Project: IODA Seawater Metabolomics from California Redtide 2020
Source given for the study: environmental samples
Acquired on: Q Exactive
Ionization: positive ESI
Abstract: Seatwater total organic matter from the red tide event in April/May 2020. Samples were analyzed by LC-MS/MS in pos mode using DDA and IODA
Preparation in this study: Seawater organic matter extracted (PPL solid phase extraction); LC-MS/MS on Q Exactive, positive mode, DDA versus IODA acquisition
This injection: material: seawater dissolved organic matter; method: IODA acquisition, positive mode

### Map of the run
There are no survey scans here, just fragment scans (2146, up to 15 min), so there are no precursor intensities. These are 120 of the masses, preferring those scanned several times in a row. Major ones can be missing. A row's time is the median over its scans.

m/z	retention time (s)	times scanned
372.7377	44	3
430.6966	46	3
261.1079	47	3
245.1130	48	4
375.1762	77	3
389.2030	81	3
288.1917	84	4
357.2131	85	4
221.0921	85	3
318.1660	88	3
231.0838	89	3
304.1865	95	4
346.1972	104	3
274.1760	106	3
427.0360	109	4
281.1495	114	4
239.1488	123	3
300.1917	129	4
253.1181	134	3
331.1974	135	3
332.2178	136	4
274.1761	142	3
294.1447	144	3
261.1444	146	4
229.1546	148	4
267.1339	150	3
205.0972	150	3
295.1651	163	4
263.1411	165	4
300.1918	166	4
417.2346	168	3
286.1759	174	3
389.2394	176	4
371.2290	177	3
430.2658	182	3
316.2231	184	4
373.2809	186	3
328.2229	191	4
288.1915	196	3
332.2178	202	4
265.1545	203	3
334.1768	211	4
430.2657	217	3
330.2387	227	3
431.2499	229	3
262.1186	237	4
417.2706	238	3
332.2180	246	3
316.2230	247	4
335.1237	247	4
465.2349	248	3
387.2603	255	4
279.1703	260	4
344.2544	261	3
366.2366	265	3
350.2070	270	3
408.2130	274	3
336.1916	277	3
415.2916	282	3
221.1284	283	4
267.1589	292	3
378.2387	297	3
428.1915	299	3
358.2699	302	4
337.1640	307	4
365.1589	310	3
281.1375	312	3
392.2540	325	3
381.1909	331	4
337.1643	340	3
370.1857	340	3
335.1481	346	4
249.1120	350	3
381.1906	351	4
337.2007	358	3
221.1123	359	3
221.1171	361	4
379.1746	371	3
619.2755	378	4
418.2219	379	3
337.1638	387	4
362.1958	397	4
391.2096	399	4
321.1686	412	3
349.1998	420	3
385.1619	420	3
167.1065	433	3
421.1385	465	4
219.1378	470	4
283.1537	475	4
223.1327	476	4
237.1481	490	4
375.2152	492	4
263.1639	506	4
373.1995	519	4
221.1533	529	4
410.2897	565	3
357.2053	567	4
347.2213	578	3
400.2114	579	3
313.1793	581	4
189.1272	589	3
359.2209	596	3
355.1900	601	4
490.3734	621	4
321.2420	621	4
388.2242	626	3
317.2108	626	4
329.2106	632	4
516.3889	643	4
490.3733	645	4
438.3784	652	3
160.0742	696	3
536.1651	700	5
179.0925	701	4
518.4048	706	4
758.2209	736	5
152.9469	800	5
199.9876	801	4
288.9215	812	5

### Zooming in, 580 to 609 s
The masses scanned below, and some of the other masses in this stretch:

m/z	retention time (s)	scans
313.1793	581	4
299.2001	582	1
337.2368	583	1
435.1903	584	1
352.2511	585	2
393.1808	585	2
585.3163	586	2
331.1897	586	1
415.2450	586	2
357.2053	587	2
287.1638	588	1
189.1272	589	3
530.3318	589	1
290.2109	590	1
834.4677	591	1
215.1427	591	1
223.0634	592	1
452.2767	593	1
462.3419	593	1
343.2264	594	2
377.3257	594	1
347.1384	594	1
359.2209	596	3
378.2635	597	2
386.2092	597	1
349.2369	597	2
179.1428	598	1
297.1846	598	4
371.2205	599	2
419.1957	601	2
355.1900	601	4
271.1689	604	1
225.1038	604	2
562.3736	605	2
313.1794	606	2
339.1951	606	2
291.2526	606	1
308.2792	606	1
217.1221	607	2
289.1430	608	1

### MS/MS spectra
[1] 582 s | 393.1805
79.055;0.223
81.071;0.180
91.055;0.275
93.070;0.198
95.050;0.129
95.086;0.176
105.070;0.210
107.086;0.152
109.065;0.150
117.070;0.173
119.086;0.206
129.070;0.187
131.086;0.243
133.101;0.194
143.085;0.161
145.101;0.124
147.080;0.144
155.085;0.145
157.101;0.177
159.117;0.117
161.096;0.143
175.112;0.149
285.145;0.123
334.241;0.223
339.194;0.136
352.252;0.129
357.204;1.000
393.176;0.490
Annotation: Losses from the precursor: HCl to 357.204. By mass alone: 159.117 C12H15+, 157.101 C12H13+, 155.085 C12H11+, 145.101 C11H13+, 143.085 C11H11+, 133.101 C10H13+, 131.086 C10H11+, 129.070 C10H9+, 119.086 C9H11+, 117.070 C9H9+, 109.065 C7H9O+, 107.086 C8H11+, 105.070 C8H9+, 95.086 C7H11+, 95.050 C6H7O+, 93.070 C7H9+, 91.055 C7H7+, 81.071 C6H9+, 79.055 C6H7+. Commonly read as 91.055 (benzyl or tropylium), though other structures fit.

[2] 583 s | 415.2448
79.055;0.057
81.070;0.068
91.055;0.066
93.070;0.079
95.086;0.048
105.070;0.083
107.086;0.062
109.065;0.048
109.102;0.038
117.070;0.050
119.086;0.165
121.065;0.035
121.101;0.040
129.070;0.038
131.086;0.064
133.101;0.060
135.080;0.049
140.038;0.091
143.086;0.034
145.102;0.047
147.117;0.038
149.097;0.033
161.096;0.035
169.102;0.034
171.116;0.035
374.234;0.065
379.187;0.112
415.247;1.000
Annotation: C23H36NaO5+; most likely C23H36O5 as [M+Na]+. No structure assigned. Confidence 0.81.
Peak assignments: 79.055 C6H7+ | 81.070 C6H9+ | 91.055 C7H7+ | 93.070 C7H9+ | 95.086 C7H11+ | 105.070 C8H9+ | 107.086 C8H11+ | 109.065 C7H9O+ | 109.102 C8H13+ | 117.070 C9H9+ | 119.086 C9H11+ | 121.065 C8H9O+ | 121.101 C9H13+ | 129.070 C10H9+ | 131.086 C10H11+ | 133.101 C10H13+ | 135.080 C9H11O+ | 143.086 C11H11+ | 145.102 C11H13+ | 147.117 C11H15+ | 149.097 C10H13O+ | 161.096 C11H13O+ | 169.102 C13H13+ | 171.116 C13H15+ | 415.247 C23H36NaO5+ (precursor)

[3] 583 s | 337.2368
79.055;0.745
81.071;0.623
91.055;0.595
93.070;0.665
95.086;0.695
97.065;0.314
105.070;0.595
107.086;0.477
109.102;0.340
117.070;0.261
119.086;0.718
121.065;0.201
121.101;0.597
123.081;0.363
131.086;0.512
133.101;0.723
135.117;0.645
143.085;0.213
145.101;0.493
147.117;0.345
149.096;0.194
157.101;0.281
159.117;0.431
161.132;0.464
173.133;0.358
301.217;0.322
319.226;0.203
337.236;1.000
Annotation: Composition C20H33O4+; not identified further. Confidence 1.00.
Peak assignments: 79.055 C6H7+ | 81.071 C6H9+ | 91.055 C7H7+ | 93.070 C7H9+ | 95.086 C7H11+ | 97.065 C6H9O+ | 105.070 C8H9+ | 107.086 C8H11+ | 109.102 C8H13+ | 117.070 C9H9+ | 119.086 C9H11+ | 121.065 C8H9O+ | 121.101 C9H13+ | 123.081 C8H11O+ | 131.086 C10H11+ | 133.101 C10H13+ | 135.117 C10H15+ | 143.085 C11H11+ | 145.101 C11H13+ (loss of C9H20O4) | 147.117 C11H15+ (loss of C9H18O4) | 149.096 C10H13O+ (loss of C10H20O3) | 157.101 C12H13+ | 159.117 C12H15+ (loss of C8H18O4) | 161.132 C12H17+ (loss of C8H16O4) | 173.133 C13H17+ (loss of C7H16O4) | 301.217 C20H29O2+ (loss of 2 H2O) | 319.226 C20H31O3+ (loss of H2O) | 337.236 C20H33O4+ (precursor)

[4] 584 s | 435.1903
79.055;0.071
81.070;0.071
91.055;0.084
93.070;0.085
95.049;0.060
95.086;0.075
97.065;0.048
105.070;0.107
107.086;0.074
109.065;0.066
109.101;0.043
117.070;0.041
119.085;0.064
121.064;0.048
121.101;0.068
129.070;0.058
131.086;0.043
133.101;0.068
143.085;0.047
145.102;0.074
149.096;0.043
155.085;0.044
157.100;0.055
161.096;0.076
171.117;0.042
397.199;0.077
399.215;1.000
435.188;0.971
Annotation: Losses from the precursor: HCl to 399.215. By mass alone: 145.102 C11H13+, 133.101 C10H13+, 129.070 C10H9+, 121.101 C9H13+, 119.085 C9H11+, 109.065 C7H9O+, 107.086 C8H11+, 105.070 C8H9+, 95.086 C7H11+, 95.049 C6H7O+, 93.070 C7H9+, 91.055 C7H7+, 81.070 C6H9+, 79.055 C6H7+.

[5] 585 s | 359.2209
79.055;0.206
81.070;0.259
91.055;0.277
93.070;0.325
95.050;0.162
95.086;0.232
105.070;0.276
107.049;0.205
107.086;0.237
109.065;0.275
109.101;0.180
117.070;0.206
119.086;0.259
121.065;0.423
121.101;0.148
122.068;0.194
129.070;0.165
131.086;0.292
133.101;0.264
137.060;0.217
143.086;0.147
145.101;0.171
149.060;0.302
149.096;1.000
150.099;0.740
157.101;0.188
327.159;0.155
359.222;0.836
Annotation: Composition C22H31O4+; not identified further. Confidence 1.00.
Peak assignments: 79.055 C6H7+ | 81.070 C6H9+ | 91.055 C7H7+ | 93.070 C7H9+ | 95.050 C6H7O+ | 95.086 C7H11+ | 105.070 C8H9+ | 107.049 C7H7O+ | 107.086 C8H11+ | 109.065 C7H9O+ | 109.101 C8H13+ | 117.070 C9H9+ | 119.086 C9H11+ | 121.065 C8H9O+ | 121.101 C9H13+ | 129.070 C10H9+ | 131.086 C10H11+ | 133.101 C10H13+ | 137.060 C8H9O2+ | 143.086 C11H11+ | 145.101 C11H13+ | 149.060 C9H9O2+ | 149.096 C10H13O+ | 157.101 C12H13+ | 359.222 C22H31O4+ (precursor)

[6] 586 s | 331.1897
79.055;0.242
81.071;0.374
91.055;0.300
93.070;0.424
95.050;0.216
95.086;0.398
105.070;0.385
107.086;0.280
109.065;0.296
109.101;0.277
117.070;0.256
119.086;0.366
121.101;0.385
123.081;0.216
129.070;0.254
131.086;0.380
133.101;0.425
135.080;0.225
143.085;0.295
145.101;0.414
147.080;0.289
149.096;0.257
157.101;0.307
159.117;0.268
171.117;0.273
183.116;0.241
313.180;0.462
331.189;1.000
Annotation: Level 3: related to the [M+H]+ ion of 4-Androsten-11beta-ol-3,17-dione, CC12CC(O)C3C(CCC4=CC(=O)CCC43C)C1CCC2=O, with +CO (+27.9949 Da). Likely C20H26O4, observed as [M+H]+. The formula is firmer than the structure.
Peak assignments: 79.055 C6H7+ | 81.071 C6H9+ | 91.055 C7H7+ | 93.070 C7H9+ | 95.050 C6H7O+ | 95.086 C7H11+ | 105.070 C8H9+ | 107.086 C8H11+ | 109.065 C7H9O+ | 109.101 C8H13+ | 117.070 C9H9+ | 119.086 C9H11+ | 121.101 C9H13+ | 123.081 C8H11O+ | 129.070 C10H9+ | 131.086 C10H11+ | 133.101 C10H13+ (loss of C10H14O4) | 135.080 C9H11O+ (loss of C11H16O3) | 143.085 C11H11+ (loss of C9H16O4) | 145.101 C11H13+ (loss of C9H14O4) | 147.080 C10H11O+ (loss of C10H16O3) | 149.096 C10H13O+ (loss of C10H14O3) | 157.101 C12H13+ (loss of C8H14O4) | 159.117 C12H15+ (loss of C8H12O4) | 171.117 C13H15+ (loss of C7H12O4) | 183.116 C14H15+ (loss of C6H12O4) | 331.189 C20H27O4+ (precursor)

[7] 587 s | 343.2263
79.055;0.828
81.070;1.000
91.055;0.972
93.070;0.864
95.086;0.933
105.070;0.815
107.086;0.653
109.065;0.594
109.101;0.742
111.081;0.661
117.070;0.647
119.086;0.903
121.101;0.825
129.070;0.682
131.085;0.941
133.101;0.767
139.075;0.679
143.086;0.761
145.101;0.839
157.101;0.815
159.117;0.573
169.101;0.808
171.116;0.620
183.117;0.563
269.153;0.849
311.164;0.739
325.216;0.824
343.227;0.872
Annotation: Composition C22H31O3+; not identified further. Confidence 1.00.
Peak assignments: 79.055 C6H7+ | 81.070 C6H9+ | 91.055 C7H7+ | 93.070 C7H9+ | 95.086 C7H11+ | 105.070 C8H9+ | 107.086 C8H11+ | 109.065 C7H9O+ | 109.101 C8H13+ | 111.081 C7H11O+ | 117.070 C9H9+ | 119.086 C9H11+ | 121.101 C9H13+ | 129.070 C10H9+ | 131.085 C10H11+ | 133.101 C10H13+ | 139.075 C8H11O2+ | 143.086 C11H11+ | 145.101 C11H13+ (loss of C11H18O3) | 157.101 C12H13+ (loss of C10H18O3) | 159.117 C12H15+ (loss of C10H16O3) | 169.101 C13H13+ (loss of C9H18O3) | 171.116 C13H15+ (loss of C9H16O3) | 183.117 C14H15+ (loss of C8H16O3) | 269.153 C18H21O2+ (loss of C4H10O) | 325.216 C22H29O2+ (loss of H2O) | 343.227 C22H31O3+ (precursor)

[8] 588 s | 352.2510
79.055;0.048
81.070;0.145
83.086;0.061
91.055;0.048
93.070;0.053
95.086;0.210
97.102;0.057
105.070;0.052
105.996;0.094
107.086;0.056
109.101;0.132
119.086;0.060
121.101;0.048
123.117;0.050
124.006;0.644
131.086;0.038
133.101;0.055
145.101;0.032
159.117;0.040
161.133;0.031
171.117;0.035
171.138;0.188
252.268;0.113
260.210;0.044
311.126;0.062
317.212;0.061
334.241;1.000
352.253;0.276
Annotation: C17H38NO4S+; most likely C17H37NO4S as [M+H]+. No structure assigned. Confidence 0.95. Class: Organic sulfonic acids and derivatives.
Peak assignments: 79.055 C6H7+ | 81.070 C6H9+ | 83.086 C6H11+ | 91.055 C7H7+ | 93.070 C7H9+ | 95.086 C7H11+ | 97.102 C7H13+ | 105.070 C8H9+ | 105.996 C2H4NO2S+ | 107.086 C8H11+ | 109.101 C8H13+ | 119.086 C9H11+ | 121.101 C9H13+ | 123.117 C9H15+ | 124.006 C2H6NO3S+ | 133.101 C10H13+ | 159.117 C12H15+ | 171.138 C10H19O2+ | 252.268 C17H34N+ | 334.241 C17H36NO3S+ (loss of H2O) | 352.253 C17H38NO4S+ (precursor)

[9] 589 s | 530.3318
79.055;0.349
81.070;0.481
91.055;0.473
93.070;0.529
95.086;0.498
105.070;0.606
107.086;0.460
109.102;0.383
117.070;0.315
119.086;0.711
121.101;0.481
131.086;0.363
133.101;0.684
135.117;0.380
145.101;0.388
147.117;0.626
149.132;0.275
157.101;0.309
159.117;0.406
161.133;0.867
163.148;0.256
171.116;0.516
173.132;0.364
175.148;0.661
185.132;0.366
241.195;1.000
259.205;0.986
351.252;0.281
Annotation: C27H48NO9+; most likely C27H44O9 as [M+NH4]+. No structure assigned. Confidence 0.97.
Peak assignments: 79.055 C6H7+ | 81.070 C6H9+ | 91.055 C7H7+ | 93.070 C7H9+ | 95.086 C7H11+ | 105.070 C8H9+ | 107.086 C8H11+ | 109.102 C8H13+ | 117.070 C9H9+ | 119.086 C9H11+ | 121.101 C9H13+ | 131.086 C10H11+ | 133.101 C10H13+ | 135.117 C10H15+ | 145.101 C11H13+ | 147.117 C11H15+ | 149.132 C11H17+ | 157.101 C12H13+ | 159.117 C12H15+ | 161.133 C12H17+ | 163.148 C12H19+ | 171.116 C13H15+ | 173.132 C13H17+ | 175.148 C13H19+ | 185.132 C14H17+ | 241.195 C18H25+ | 259.205 C18H27O+ | 351.252 C21H35O4+ (loss of C6H13NO5)

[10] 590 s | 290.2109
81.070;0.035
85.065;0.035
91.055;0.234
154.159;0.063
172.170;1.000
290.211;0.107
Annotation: C18H28NO2+; most likely C18H27NO2 as [M+H]+. No structure assigned. Confidence 0.97. Class: Benzene and substituted derivatives.
Peak assignments: 91.055 C7H7+ (loss of C11H21NO2) | 154.159 C10H20N+ (loss of C8H8O2) | 172.170 C10H22NO+ (loss of C8H6O) | 290.211 C18H28NO2+ (precursor)

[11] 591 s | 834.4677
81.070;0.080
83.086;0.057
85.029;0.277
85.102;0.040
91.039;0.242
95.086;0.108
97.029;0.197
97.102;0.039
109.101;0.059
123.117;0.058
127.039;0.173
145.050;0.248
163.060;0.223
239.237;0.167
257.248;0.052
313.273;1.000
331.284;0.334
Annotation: C37H72NO19+; most likely C37H68O19 as [M+NH4]+. No structure assigned. Confidence 0.87. Class: Glycerolipids.
Peak assignments: 81.070 C6H9+ | 83.086 C6H11+ | 85.029 C4H5O2+ | 91.039 C3H7O3+ | 95.086 C7H11+ | 97.029 C5H5O2+ | 109.101 C8H13+ | 123.117 C9H15+ | 127.039 C6H7O3+ | 145.050 C6H9O4+ | 163.060 C6H11O5+ | 239.237 C16H31O+ | 257.248 C16H33O2+ | 313.273 C19H37O3+ | 331.284 C19H39O4+

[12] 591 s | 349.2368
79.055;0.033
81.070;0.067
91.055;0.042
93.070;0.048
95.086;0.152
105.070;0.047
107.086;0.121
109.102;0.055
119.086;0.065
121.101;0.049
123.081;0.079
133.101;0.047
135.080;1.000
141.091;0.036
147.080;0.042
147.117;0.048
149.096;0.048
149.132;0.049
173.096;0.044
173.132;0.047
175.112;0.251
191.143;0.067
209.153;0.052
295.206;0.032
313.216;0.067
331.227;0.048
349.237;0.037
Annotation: C21H33O4+; most likely C21H32O4 as [M+H]+. No structure assigned. Confidence 0.77.
Peak assignments: 81.070 C6H9+ | 91.055 C7H7+ | 93.070 C7H9+ | 95.086 C7H11+ | 105.070 C8H9+ | 107.086 C8H11+ | 109.102 C8H13+ | 119.086 C9H11+ | 121.101 C9H13+ | 123.081 C8H11O+ | 133.101 C10H13+ | 135.080 C9H11O+ | 147.080 C10H11O+ | 147.117 C11H15+ | 149.096 C10H13O+ | 149.132 C11H17+ | 173.096 C12H13O+ (loss of C9H20O3) | 173.132 C13H17+ (loss of C8H16O4) | 175.112 C12H15O+ (loss of C9H18O3) | 191.143 C13H19O+ (loss of C8H14O3) | 209.153 C13H21O2+ (loss of C8H12O2) | 313.216 C21H29O2+ (loss of 2 H2O) | 331.227 C21H31O3+ (loss of H2O) | 349.237 C21H33O4+ (precursor)

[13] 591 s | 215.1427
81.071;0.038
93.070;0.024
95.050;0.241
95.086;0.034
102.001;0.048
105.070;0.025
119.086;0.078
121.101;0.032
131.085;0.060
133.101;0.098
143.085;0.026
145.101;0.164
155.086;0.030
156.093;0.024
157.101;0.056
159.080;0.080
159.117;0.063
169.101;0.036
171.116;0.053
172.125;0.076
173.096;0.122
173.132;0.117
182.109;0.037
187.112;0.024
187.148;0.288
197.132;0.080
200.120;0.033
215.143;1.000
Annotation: Composition C15H19O+; not identified further. Confidence 1.00. Class: Prenol lipids.
Peak assignments: 81.071 C6H9+ (loss of C9H10O) | 93.070 C7H9+ (loss of C8H10O) | 95.050 C6H7O+ (loss of C9H12) | 95.086 C7H11+ (loss of C8H8O) | 105.070 C8H9+ (loss of C7H10O) | 119.086 C9H11+ (loss of C6H8O) | 121.101 C9H13+ (loss of C6H6O) | 131.085 C10H11+ (loss of C5H8O) | 133.101 C10H13+ (loss of C5H6O) | 143.085 C11H11+ (loss of C4H8O) | 145.101 C11H13+ (loss of C4H6O) | 155.086 C12H11+ (loss of C3H8O) | 157.101 C12H13+ (loss of C3H6O) | 159.080 C11H11O+ (loss of C4H8) | 159.117 C12H15+ (loss of C3H4O) | 169.101 C13H13+ (loss of C2H6O) | 171.116 C13H15+ (loss of C2H4O) | 172.125 C13H16+• | 173.096 C12H13O+ (loss of C3H6) | 173.132 C13H17+ (loss of C2H2O) | 182.109 C14H14+• | 187.112 C13H15O+ (loss of C2H4) | 187.148 C14H19+ (loss of CO) | 197.132 C15H17+ (loss of H2O) | 200.120 C14H16O+• | 215.143 C15H19O+ (precursor)

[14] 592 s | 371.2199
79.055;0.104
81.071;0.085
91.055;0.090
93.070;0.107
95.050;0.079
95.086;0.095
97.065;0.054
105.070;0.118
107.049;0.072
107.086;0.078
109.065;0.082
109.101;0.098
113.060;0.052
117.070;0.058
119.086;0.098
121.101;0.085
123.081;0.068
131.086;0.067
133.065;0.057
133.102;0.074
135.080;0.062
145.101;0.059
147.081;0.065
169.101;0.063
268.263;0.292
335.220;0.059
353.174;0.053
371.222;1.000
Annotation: Composition C23H31O4+; not identified further. Confidence 1.00.
Peak assignments: 79.055 C6H7+ | 81.071 C6H9+ | 91.055 C7H7+ | 93.070 C7H9+ | 95.050 C6H7O+ | 95.086 C7H11+ | 97.065 C6H9O+ | 105.070 C8H9+ | 107.049 C7H7O+ | 107.086 C8H11+ | 109.065 C7H9O+ | 109.101 C8H13+ | 113.060 C6H9O2+ | 117.070 C9H9+ | 119.086 C9H11+ | 121.101 C9H13+ | 123.081 C8H11O+ | 131.086 C10H11+ | 133.065 C9H9O+ | 133.102 C10H13+ | 135.080 C9H11O+ | 145.101 C11H13+ | 147.081 C10H11O+ | 169.101 C13H13+ | 371.222 C23H31O4+ (precursor)

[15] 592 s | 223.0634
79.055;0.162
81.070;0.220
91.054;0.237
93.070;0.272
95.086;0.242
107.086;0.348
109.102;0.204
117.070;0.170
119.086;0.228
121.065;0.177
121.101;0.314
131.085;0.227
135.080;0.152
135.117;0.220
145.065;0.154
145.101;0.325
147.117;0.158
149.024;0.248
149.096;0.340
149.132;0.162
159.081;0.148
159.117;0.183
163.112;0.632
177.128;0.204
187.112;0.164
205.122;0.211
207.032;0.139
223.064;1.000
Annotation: By mass alone: 135.080 C9H11O+, 131.085 C10H11+, 121.065 C8H9O+, 119.086 C9H11+, 117.070 C9H9+, 107.086 C8H11+, 95.086 C7H11+, 93.070 C7H9+, 91.054 C7H7+, 81.070 C6H9+, 79.055 C6H7+. Commonly read as 91.054 (benzyl or tropylium), though other structures fit.

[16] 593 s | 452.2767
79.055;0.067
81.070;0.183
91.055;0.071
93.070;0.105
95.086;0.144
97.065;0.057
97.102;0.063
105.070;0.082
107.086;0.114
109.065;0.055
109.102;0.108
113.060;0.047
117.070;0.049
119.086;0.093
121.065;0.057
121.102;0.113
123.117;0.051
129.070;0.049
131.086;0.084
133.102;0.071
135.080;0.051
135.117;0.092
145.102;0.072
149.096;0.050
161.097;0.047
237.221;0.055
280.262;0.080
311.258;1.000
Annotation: LPE 16:1, C21H42NO7P, [M+H]+; lysophosphatidylethanolamine by its class-specific fragments. The chain is known only by its carbons and double bonds.
Peak assignments: 79.055 C6H7+ | 81.070 C6H9+ | 91.055 C7H7+ | 93.070 C7H9+ | 95.086 C7H11+ | 97.065 C6H9O+ | 97.102 C7H13+ | 105.070 C8H9+ | 107.086 C8H11+ | 109.065 C7H9O+ | 109.102 C8H13+ | 113.060 C6H9O2+ | 117.070 C9H9+ | 119.086 C9H11+ | 121.065 C8H9O+ | 121.102 C9H13+ | 123.117 C9H15+ | 129.070 C10H9+ | 131.086 C10H11+ | 133.102 C10H13+ | 135.080 C9H11O+ | 135.117 C10H15+ | 145.102 C11H13+ | 149.096 C10H13O+ | 161.097 C11H13O+ | 237.221 C16H29O+ | 311.258 C19H35O3+ (loss of C2H8NO4P)

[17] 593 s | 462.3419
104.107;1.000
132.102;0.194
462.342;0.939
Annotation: Composition C24H48NO7+; not identified further. Confidence 0.90.
Peak assignments: 104.107 C5H14NO+ | 132.102 C6H14NO2+ | 462.342 C24H48NO7+ (precursor)

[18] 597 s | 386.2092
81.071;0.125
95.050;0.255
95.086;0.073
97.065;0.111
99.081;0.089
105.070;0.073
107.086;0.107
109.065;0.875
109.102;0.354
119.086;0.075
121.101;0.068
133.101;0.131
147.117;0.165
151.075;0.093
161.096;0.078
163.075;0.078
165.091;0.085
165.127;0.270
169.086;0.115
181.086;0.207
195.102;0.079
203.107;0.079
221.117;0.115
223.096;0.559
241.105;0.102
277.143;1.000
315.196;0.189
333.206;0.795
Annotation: Formula candidates: C19H33NO5P+ 0.59. The first would be C19H32NO5P as [M+H]+. If C19H33NO5P+: fragment formulas: 203.107 C13H15O2+, 165.127 C11H17O+, 165.091 C10H13O2+, 163.075 C10H11O2+, 161.096 C11H13O+, 151.075 C9H11O2+, 147.117 C11H15+, 133.101 C10H13+, 121.101 C9H13+, 119.086 C9H11+, 109.102 C8H13+, 109.065 C7H9O+, 107.086 C8H11+, 105.070 C8H9+, 99.081 C6H11O+, 97.065 C6H9O+, 95.086 C7H11+, 95.050 C6H7O+, 81.071 C6H9+.

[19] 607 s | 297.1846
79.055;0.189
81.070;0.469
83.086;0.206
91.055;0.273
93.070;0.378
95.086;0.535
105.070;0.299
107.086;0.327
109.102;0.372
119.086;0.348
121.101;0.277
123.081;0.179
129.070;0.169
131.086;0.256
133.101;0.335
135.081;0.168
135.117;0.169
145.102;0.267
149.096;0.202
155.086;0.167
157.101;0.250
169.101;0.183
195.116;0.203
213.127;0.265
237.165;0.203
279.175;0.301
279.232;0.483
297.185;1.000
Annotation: Composition C20H25O2+; not identified further. Confidence 1.00.
Peak assignments: 79.055 C6H7+ | 81.070 C6H9+ | 83.086 C6H11+ | 91.055 C7H7+ | 93.070 C7H9+ | 95.086 C7H11+ | 105.070 C8H9+ (loss of C12H16O2) | 107.086 C8H11+ (loss of C12H14O2) | 109.102 C8H13+ (loss of C12H12O2) | 119.086 C9H11+ (loss of C11H14O2) | 121.101 C9H13+ (loss of C11H12O2) | 123.081 C8H11O+ (loss of C12H14O) | 129.070 C10H9+ (loss of C10H16O2) | 131.086 C10H11+ (loss of C10H14O2) | 133.101 C10H13+ (loss of C10H12O2) | 135.081 C9H11O+ (loss of C11H14O) | 135.117 C10H15+ (loss of C10H10O2) | 145.102 C11H13+ (loss of C9H12O2) | 149.096 C10H13O+ (loss of C10H12O) | 155.086 C12H11+ (loss of C8H14O2) | 157.101 C12H13+ (loss of C8H12O2) | 169.101 C13H13+ (loss of C7H12O2) | 195.116 C15H15+ (loss of C5H10O2) | 213.127 C15H17O+ (loss of C5H8O) | 237.165 C18H21+ (loss of C2H4O2) | 279.175 C20H23O+ (loss of H2O) | 297.185 C20H25O2+ (precursor)

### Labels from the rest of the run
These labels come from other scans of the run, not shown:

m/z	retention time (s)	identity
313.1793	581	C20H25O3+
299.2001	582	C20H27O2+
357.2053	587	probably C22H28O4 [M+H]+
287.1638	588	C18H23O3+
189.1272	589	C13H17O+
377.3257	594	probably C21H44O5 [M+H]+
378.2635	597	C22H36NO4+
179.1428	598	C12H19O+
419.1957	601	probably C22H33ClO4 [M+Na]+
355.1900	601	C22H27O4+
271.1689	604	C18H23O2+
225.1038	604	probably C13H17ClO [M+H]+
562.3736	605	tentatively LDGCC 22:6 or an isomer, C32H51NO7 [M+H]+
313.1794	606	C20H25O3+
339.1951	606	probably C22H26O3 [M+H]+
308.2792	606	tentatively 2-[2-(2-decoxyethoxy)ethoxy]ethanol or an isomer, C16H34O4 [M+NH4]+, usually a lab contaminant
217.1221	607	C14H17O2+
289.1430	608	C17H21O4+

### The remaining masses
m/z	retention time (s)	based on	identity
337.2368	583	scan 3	C20H33O4+
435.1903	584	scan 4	unlabelled
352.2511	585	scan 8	probably C17H37NO4S [M+H]+
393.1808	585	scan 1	unlabelled
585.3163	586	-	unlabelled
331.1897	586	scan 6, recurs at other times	probably C20H26O4 [M+H]+ (perhaps background, or a peak's tail)
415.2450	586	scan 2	probably C23H36O5 [M+Na]+
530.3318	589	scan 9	probably C27H44O9 [M+NH4]+
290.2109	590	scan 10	probably C18H27NO2 [M+H]+
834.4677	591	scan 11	probably C37H68O19 [M+NH4]+
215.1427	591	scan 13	C15H19O+
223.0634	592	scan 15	unlabelled
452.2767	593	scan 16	LPE 16:1, C21H42NO7P [M+H]+
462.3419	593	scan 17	C24H48NO7+
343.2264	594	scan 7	C22H31O3+
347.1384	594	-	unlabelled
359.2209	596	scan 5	C22H31O4+
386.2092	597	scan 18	unlabelled
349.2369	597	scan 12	probably C21H32O4 [M+H]+
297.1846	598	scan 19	C20H25O2+
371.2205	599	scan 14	C23H31O4+
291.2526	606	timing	probably [M+H]+ of the molecule that gives 308.2792 (tentatively 2-[2-(2-decoxyethoxy)ethoxy]ethanol or an isomer), usually a lab contaminant

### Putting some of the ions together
- At 606 s, 2 masses probably come from one molecule, tentatively 2-[2-(2-decoxyethoxy)ethoxy]ethanol or an isomer (C16H34O4), usually a lab contaminant: 308.2792 [M+NH4]+ and 291.2526 [M+H]+.